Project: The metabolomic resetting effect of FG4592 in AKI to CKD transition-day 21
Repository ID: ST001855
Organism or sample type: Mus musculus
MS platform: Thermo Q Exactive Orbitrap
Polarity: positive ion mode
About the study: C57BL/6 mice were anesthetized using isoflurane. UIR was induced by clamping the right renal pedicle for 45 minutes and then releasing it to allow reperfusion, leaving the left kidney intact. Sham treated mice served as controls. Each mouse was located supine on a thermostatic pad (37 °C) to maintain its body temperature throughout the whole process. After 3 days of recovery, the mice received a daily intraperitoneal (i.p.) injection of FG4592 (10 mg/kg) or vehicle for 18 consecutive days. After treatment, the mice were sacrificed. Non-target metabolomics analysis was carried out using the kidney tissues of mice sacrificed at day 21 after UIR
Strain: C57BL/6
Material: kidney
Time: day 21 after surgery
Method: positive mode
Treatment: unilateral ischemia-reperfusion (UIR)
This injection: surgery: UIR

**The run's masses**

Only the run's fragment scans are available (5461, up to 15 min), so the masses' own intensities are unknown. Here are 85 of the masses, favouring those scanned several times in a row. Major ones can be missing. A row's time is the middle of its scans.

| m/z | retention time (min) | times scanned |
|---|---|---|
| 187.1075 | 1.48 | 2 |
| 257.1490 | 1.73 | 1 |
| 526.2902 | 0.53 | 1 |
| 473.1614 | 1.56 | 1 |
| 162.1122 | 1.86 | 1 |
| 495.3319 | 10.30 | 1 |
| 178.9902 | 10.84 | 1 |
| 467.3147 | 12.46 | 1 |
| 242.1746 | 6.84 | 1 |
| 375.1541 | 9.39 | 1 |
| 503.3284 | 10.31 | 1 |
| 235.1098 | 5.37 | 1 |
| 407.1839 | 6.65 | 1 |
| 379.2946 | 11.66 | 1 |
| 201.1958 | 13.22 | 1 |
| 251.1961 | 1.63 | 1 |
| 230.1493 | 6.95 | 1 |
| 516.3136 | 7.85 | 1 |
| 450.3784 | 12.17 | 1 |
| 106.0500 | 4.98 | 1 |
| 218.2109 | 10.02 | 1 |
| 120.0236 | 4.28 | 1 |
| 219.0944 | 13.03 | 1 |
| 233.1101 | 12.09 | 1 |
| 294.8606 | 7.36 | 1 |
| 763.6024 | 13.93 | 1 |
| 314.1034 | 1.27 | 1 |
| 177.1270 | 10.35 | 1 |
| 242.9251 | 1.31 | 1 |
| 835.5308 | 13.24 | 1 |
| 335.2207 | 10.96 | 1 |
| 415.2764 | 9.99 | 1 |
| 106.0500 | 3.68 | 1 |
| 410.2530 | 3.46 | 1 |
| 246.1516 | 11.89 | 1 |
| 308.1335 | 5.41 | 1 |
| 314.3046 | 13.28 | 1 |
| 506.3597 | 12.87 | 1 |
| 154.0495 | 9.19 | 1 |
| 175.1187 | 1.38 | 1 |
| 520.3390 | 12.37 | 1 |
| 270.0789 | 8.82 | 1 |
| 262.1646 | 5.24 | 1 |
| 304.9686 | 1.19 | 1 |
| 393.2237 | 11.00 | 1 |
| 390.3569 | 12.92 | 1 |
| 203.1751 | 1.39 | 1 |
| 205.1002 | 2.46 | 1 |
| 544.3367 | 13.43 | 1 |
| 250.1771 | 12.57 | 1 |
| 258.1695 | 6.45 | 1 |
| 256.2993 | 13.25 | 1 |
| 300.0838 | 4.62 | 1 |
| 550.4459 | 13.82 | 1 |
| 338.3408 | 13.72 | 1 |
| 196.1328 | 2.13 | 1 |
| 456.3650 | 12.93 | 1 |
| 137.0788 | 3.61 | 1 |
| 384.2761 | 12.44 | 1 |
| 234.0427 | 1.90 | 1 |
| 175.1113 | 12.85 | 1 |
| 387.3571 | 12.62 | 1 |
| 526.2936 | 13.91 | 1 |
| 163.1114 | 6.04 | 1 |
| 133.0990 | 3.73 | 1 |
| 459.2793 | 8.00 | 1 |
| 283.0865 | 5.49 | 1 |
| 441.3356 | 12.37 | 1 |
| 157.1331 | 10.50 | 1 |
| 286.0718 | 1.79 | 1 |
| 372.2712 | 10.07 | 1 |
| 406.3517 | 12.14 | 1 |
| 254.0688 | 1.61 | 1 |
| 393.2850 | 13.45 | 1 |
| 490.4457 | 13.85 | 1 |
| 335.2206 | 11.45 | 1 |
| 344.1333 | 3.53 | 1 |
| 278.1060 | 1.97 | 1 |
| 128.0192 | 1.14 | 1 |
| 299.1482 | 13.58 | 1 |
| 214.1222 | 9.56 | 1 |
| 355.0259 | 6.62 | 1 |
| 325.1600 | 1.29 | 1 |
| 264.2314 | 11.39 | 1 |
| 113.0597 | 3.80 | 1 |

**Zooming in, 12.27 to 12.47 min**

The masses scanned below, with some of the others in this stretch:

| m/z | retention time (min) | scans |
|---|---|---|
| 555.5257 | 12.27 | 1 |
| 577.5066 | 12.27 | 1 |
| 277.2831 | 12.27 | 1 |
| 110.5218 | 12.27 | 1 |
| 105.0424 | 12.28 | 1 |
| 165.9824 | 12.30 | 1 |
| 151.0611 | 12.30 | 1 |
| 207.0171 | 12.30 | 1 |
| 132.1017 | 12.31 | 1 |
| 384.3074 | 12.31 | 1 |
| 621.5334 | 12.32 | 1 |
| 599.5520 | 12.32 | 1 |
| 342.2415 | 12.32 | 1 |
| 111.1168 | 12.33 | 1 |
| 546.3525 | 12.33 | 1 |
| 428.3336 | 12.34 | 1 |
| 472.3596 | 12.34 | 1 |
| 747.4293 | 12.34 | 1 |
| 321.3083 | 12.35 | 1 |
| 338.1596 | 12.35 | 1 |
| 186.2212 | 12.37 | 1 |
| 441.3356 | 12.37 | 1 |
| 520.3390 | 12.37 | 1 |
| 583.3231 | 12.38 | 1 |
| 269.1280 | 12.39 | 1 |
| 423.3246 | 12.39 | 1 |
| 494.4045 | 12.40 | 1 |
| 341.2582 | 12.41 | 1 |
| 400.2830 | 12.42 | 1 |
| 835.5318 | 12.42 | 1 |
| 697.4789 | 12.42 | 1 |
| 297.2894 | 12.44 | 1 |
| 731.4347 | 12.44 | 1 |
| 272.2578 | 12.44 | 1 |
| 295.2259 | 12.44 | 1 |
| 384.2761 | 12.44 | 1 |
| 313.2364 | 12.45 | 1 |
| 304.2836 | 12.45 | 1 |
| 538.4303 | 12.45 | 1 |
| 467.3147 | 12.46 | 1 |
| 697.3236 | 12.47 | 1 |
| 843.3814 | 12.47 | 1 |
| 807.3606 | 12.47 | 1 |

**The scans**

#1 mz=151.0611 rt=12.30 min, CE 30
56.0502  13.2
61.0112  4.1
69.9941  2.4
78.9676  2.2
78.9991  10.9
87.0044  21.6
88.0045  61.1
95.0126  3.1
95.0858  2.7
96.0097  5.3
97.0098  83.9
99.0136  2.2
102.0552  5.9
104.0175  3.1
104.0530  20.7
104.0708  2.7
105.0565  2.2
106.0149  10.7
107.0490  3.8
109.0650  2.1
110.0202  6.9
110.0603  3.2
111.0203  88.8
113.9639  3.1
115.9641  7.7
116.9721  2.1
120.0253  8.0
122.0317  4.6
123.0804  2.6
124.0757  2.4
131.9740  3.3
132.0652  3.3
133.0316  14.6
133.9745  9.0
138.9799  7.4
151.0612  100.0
Tentative composition C6H7N4O+. This spectrum alone may not be enough to confirm it. Much of the strong signal is not assigned to this ion.

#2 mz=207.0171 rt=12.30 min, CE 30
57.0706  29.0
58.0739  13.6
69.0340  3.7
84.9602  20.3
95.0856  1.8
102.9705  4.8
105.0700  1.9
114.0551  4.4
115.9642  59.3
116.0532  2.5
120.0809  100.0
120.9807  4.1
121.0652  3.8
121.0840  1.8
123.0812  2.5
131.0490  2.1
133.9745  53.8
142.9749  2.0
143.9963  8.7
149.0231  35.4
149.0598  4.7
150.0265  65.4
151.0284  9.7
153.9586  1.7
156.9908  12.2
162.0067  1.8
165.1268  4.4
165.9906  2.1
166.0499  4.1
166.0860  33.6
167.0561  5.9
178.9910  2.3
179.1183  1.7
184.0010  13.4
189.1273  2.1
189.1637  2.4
Low-mass fragments fit 149.0231 C8H5O3+. No formula scored well. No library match.

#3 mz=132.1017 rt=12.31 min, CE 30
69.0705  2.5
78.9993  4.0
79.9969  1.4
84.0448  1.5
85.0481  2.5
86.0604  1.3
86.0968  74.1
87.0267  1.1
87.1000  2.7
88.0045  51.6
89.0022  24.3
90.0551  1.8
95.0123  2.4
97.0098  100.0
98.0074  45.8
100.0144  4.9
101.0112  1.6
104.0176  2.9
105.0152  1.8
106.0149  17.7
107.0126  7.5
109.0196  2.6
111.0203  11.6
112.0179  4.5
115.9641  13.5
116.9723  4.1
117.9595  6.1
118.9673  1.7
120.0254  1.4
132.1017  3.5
The ion is C6H14NO2+. Much of the strong signal is not assigned to this ion. The spectrum may be mixed.

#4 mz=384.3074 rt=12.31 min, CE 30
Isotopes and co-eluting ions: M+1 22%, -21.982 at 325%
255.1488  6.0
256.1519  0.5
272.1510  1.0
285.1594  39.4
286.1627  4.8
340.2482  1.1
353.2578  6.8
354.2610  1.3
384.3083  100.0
The ion is C20H43NNaO4+. This ion alone may not settle the call.

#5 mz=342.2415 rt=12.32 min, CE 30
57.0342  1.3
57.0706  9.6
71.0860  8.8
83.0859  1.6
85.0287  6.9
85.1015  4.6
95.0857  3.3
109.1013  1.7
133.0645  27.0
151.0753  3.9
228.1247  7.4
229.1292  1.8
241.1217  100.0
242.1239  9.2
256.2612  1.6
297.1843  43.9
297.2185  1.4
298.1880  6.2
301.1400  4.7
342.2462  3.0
Precursor loses C2H7N to 297.1843. Low-mass fragments fit 133.0645 C9H9O+, 85.0287 C4H5O2+, 71.0860 C5H11+. No formula scored well. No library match.

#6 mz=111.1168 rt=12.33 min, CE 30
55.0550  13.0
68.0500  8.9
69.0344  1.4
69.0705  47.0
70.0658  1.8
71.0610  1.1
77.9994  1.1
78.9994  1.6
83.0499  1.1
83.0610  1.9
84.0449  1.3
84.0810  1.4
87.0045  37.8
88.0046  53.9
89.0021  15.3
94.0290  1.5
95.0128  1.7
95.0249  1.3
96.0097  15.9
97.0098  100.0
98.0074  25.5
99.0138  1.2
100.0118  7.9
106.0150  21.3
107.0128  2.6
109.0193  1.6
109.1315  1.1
Tentative composition C8H15+. Much of the strong signal is not assigned to this ion. The spectrum may be mixed.

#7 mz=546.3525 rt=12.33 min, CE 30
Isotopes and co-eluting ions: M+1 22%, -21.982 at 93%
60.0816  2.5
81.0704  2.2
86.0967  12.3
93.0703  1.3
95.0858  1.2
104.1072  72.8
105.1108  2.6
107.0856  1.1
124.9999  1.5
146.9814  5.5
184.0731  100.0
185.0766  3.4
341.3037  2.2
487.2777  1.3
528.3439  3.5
Likely the lipid LPC 20:3 (C28H52NO7P, [M+H]+).
Peak formulas, by exact mass: 86.0967 C5H12N+; 104.1072 C5H14NO+; 184.0731 C5H15NO4P+

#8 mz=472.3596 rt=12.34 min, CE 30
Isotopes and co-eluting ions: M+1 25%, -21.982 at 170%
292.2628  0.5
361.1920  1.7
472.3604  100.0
The ion is C24H51NNaO6+. This ion alone may not settle the call.

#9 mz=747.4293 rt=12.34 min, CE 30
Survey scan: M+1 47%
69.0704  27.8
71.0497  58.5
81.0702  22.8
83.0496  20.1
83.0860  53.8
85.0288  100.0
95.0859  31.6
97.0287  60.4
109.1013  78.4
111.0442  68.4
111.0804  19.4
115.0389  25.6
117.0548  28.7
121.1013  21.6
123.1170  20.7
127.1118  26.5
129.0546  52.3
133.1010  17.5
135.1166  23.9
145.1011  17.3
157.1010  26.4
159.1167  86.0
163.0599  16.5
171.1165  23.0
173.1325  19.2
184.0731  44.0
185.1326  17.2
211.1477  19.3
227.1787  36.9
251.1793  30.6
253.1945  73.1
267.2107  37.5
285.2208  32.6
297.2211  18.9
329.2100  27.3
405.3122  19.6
Low-mass fragments fit 173.1325 C13H17+, 159.1167 C12H15+, 157.1010 C12H13+, 145.1011 C11H13+, 135.1166 C10H15+, 133.1010 C10H13+, 129.0546 C6H9O3+, 127.1118 C8H15O+, 123.1170 C9H15+, 121.1013 C9H13+, 117.0548 C5H9O3+, 115.0389 C5H7O3+, 111.0804 C7H11O+, 111.0442 C6H7O2+, 109.1013 C8H13+, 97.0287 C5H5O2+, 95.0859 C7H11+, 85.0288 C4H5O2+, 83.0860 C6H11+, 83.0496 C5H7O+, 81.0702 C6H9+, 71.0497 C4H7O+, 69.0704 C5H9+. No formula scored well. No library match. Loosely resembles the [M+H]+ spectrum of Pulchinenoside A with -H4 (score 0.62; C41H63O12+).

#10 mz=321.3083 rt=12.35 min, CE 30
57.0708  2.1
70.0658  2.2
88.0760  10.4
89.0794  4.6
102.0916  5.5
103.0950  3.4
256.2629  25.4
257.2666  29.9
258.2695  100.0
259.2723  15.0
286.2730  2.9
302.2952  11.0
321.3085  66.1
Low-mass fragments fit 102.0916 C5H12NO+, 88.0760 C4H10NO+. No formula scored well. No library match.

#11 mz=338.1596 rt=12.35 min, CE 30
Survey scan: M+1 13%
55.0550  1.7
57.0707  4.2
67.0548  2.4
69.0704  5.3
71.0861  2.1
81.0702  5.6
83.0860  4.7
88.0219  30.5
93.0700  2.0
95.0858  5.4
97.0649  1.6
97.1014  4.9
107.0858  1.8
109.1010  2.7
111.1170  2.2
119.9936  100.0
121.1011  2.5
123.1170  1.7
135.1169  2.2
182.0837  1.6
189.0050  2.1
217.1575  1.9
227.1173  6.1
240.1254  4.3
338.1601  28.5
Ranked ion formulas (unconfirmed): C18H28NOS2+ 0.59. If right, neutral C18H27NOS2, [M+H]+. Assuming C18H28NOS2+: peaks explained: 119.9936 C3H6NS2+, 97.1014 C7H13+, 95.0858 C7H11+, 88.0219 C3H6NS+, 83.0860 C6H11+, 81.0702 C6H9+, 69.0704 C5H9+, 57.0707 C4H9+. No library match.

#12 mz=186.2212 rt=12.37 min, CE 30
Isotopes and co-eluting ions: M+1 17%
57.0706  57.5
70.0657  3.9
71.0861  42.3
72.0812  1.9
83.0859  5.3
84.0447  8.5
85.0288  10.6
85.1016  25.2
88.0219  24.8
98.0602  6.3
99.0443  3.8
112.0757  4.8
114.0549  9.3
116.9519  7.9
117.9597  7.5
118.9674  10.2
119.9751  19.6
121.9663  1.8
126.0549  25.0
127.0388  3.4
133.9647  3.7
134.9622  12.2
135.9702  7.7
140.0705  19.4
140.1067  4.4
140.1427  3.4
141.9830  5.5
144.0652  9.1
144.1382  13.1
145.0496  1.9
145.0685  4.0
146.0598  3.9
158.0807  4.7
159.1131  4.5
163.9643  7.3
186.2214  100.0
The ion is C12H28N+.

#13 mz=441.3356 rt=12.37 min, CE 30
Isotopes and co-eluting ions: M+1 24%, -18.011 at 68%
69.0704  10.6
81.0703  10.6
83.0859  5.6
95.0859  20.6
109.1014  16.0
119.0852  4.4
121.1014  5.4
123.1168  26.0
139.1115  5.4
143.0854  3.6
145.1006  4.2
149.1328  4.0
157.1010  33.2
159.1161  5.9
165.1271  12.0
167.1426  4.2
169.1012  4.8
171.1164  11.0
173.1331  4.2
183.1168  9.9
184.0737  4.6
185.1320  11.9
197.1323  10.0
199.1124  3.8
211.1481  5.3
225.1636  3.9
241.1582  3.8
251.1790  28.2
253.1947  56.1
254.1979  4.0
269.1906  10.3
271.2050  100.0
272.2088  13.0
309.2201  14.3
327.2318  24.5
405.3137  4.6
The ion is C29H45O3+. Likely class: Steroids and steroid derivatives.
Peak formulas, by exact mass: 69.0704 C5H9+; 81.0703 C6H9+; 83.0859 C6H11+; 95.0859 C7H11+; 109.1014 C8H13+; 119.0852 C9H11+; 121.1014 C9H13+; 123.1168 C9H15+; 139.1115 C9H15O+; 145.1006 C11H13+; 149.1328 C11H17+; 157.1010 C12H13+; 159.1161 C12H15+; 165.1271 C11H17O+; 167.1426 C11H19O+; 169.1012 C13H13+; 171.1164 C13H15+; 173.1331 C13H17+; 183.1168 C14H15+; 185.1320 C14H17+; 197.1323 C15H17+; 211.1481 C16H19+; 251.1790 C19H23+; 253.1947 C19H25+; 269.1906 C19H25O+; 327.2318 C22H31O2+

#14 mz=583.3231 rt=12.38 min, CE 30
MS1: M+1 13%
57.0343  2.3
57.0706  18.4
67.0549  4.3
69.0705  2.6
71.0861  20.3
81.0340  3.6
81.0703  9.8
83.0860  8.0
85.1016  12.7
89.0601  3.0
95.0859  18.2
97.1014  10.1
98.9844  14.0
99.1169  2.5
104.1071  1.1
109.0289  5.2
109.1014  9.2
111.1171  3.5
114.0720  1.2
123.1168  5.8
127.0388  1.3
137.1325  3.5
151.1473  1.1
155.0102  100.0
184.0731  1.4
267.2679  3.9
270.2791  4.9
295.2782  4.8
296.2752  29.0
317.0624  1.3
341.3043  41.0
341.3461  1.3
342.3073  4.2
Likely the lipid LPI 18:0 (C27H53O12P, [M+H-H2O]+).
Peak formulas, by exact mass: 57.0706 C4H9+; 67.0549 C5H7+; 71.0861 C5H11+; 81.0703 C6H9+; 83.0860 C6H11+; 85.1016 C6H13+; 95.0859 C7H11+; 97.1014 C7H13+; 98.9844 H4O4P+; 109.0289 C6H5O2+; 109.1014 C8H13+; 123.1168 C9H15+; 155.0102 C3H8O5P+

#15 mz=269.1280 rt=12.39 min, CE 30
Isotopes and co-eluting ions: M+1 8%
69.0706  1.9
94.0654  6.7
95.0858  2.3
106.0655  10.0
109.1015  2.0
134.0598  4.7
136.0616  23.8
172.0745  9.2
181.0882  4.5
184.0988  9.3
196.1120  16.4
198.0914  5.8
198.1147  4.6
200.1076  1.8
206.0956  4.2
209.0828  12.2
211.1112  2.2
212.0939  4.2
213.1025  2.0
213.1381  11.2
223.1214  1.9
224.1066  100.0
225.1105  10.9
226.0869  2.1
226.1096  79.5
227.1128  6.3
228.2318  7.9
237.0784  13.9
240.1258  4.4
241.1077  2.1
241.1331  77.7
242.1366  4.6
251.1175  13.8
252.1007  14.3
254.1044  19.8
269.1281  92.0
C16H17N2O2+; most likely C16H16N2O2 as [M+H]+. No structure assigned.
Peak formulas, by exact mass: 94.0654 C6H8N+; 106.0655 C7H8N+; 134.0598 C8H8NO+; 196.1120 C14H14N+; 198.0914 C13H12NO+; 213.1381 C14H17N2+; 224.1066 C15H14NO+; 226.1096 C14H14N2O+•; 237.0784 C15H11NO2+•; 241.1331 C15H17N2O+; 251.1175 C16H15N2O+; 269.1281 precursor

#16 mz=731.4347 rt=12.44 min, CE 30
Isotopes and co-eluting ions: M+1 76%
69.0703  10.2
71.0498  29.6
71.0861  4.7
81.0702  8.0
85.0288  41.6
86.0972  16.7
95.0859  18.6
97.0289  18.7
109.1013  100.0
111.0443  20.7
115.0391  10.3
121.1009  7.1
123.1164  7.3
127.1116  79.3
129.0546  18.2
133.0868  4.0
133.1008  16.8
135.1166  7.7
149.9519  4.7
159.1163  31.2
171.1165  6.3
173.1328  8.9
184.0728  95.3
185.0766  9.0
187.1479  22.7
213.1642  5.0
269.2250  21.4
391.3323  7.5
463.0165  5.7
Low-mass fragments fit 173.1328 C13H17+, 135.1166 C10H15+, 129.0546 C6H9O3+, 127.1116 C8H15O+, 121.1009 C9H13+, 115.0391 C5H7O3+, 111.0443 C6H7O2+, 109.1013 C8H13+, 97.0289 C5H5O2+, 95.0859 C7H11+, 85.0288 C4H5O2+, 81.0702 C6H9+, 69.0703 C5H9+. No formula scored well. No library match.

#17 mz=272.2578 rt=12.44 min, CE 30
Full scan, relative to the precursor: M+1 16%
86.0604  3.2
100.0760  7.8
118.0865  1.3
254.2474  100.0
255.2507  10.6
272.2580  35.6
C16H34NO2+; most likely C16H33NO2 as [M+H]+. No structure assigned.
Peak formulas, by exact mass: 100.0760 C5H10NO+; 254.2474 C16H32NO+; 272.2580 precursor
Structure candidates for C16H33NO2 [M+H]+, most likely first: CCCCCCCCCCCCN1CCOC(O)C1 (in silico): 11%; not listed: 89%

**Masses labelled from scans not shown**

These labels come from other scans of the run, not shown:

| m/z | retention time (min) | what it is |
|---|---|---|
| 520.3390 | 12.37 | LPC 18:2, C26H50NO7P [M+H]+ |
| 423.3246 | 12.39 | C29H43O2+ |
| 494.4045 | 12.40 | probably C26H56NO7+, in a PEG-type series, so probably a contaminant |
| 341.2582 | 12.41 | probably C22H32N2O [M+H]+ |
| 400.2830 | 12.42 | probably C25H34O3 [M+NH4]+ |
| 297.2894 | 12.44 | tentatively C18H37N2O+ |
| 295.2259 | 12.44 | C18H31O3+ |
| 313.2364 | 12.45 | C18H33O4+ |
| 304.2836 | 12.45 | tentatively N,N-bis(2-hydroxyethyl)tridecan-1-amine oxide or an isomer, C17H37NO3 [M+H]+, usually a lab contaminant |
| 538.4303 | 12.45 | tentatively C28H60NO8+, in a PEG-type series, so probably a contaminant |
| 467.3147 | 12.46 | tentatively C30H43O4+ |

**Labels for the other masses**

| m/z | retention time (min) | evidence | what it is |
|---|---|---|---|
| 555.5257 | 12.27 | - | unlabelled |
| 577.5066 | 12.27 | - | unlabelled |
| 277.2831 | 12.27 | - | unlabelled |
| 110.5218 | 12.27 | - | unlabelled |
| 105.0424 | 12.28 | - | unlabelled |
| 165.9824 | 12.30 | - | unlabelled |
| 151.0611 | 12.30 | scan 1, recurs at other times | tentatively C6H7N4O+ (the spectrum may be mixed) (perhaps background, or a peak's tail) |
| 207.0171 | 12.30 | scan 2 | unlabelled |
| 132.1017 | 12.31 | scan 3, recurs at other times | probably C6H14NO2+ (the spectrum may be mixed) (perhaps background, or a peak's tail) |
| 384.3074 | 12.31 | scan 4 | probably C20H43NNaO4+ |
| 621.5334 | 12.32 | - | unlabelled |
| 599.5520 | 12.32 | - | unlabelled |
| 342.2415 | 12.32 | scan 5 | unlabelled |
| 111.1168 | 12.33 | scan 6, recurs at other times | tentatively C8H15+ (the spectrum may be mixed) (perhaps background, or a peak's tail) |
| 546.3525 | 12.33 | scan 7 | likely LPC 20:3, C28H52NO7P [M+H]+ |
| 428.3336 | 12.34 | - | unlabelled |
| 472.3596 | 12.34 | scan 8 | probably C24H51NNaO6+ |
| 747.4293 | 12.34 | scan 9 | unlabelled |
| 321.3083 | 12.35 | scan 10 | unlabelled |
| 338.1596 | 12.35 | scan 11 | unlabelled |
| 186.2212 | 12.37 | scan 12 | probably C12H28N+ |
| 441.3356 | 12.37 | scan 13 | C29H45O3+ |
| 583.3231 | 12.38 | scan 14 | likely LPI 18:0, C27H53O12P [M+H-H2O]+ |
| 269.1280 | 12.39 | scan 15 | probably C16H16N2O2 [M+H]+ |
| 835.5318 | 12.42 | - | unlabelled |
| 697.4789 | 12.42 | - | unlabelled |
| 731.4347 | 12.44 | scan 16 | unlabelled |
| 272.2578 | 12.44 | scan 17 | probably C16H33NO2 [M+H]+ |
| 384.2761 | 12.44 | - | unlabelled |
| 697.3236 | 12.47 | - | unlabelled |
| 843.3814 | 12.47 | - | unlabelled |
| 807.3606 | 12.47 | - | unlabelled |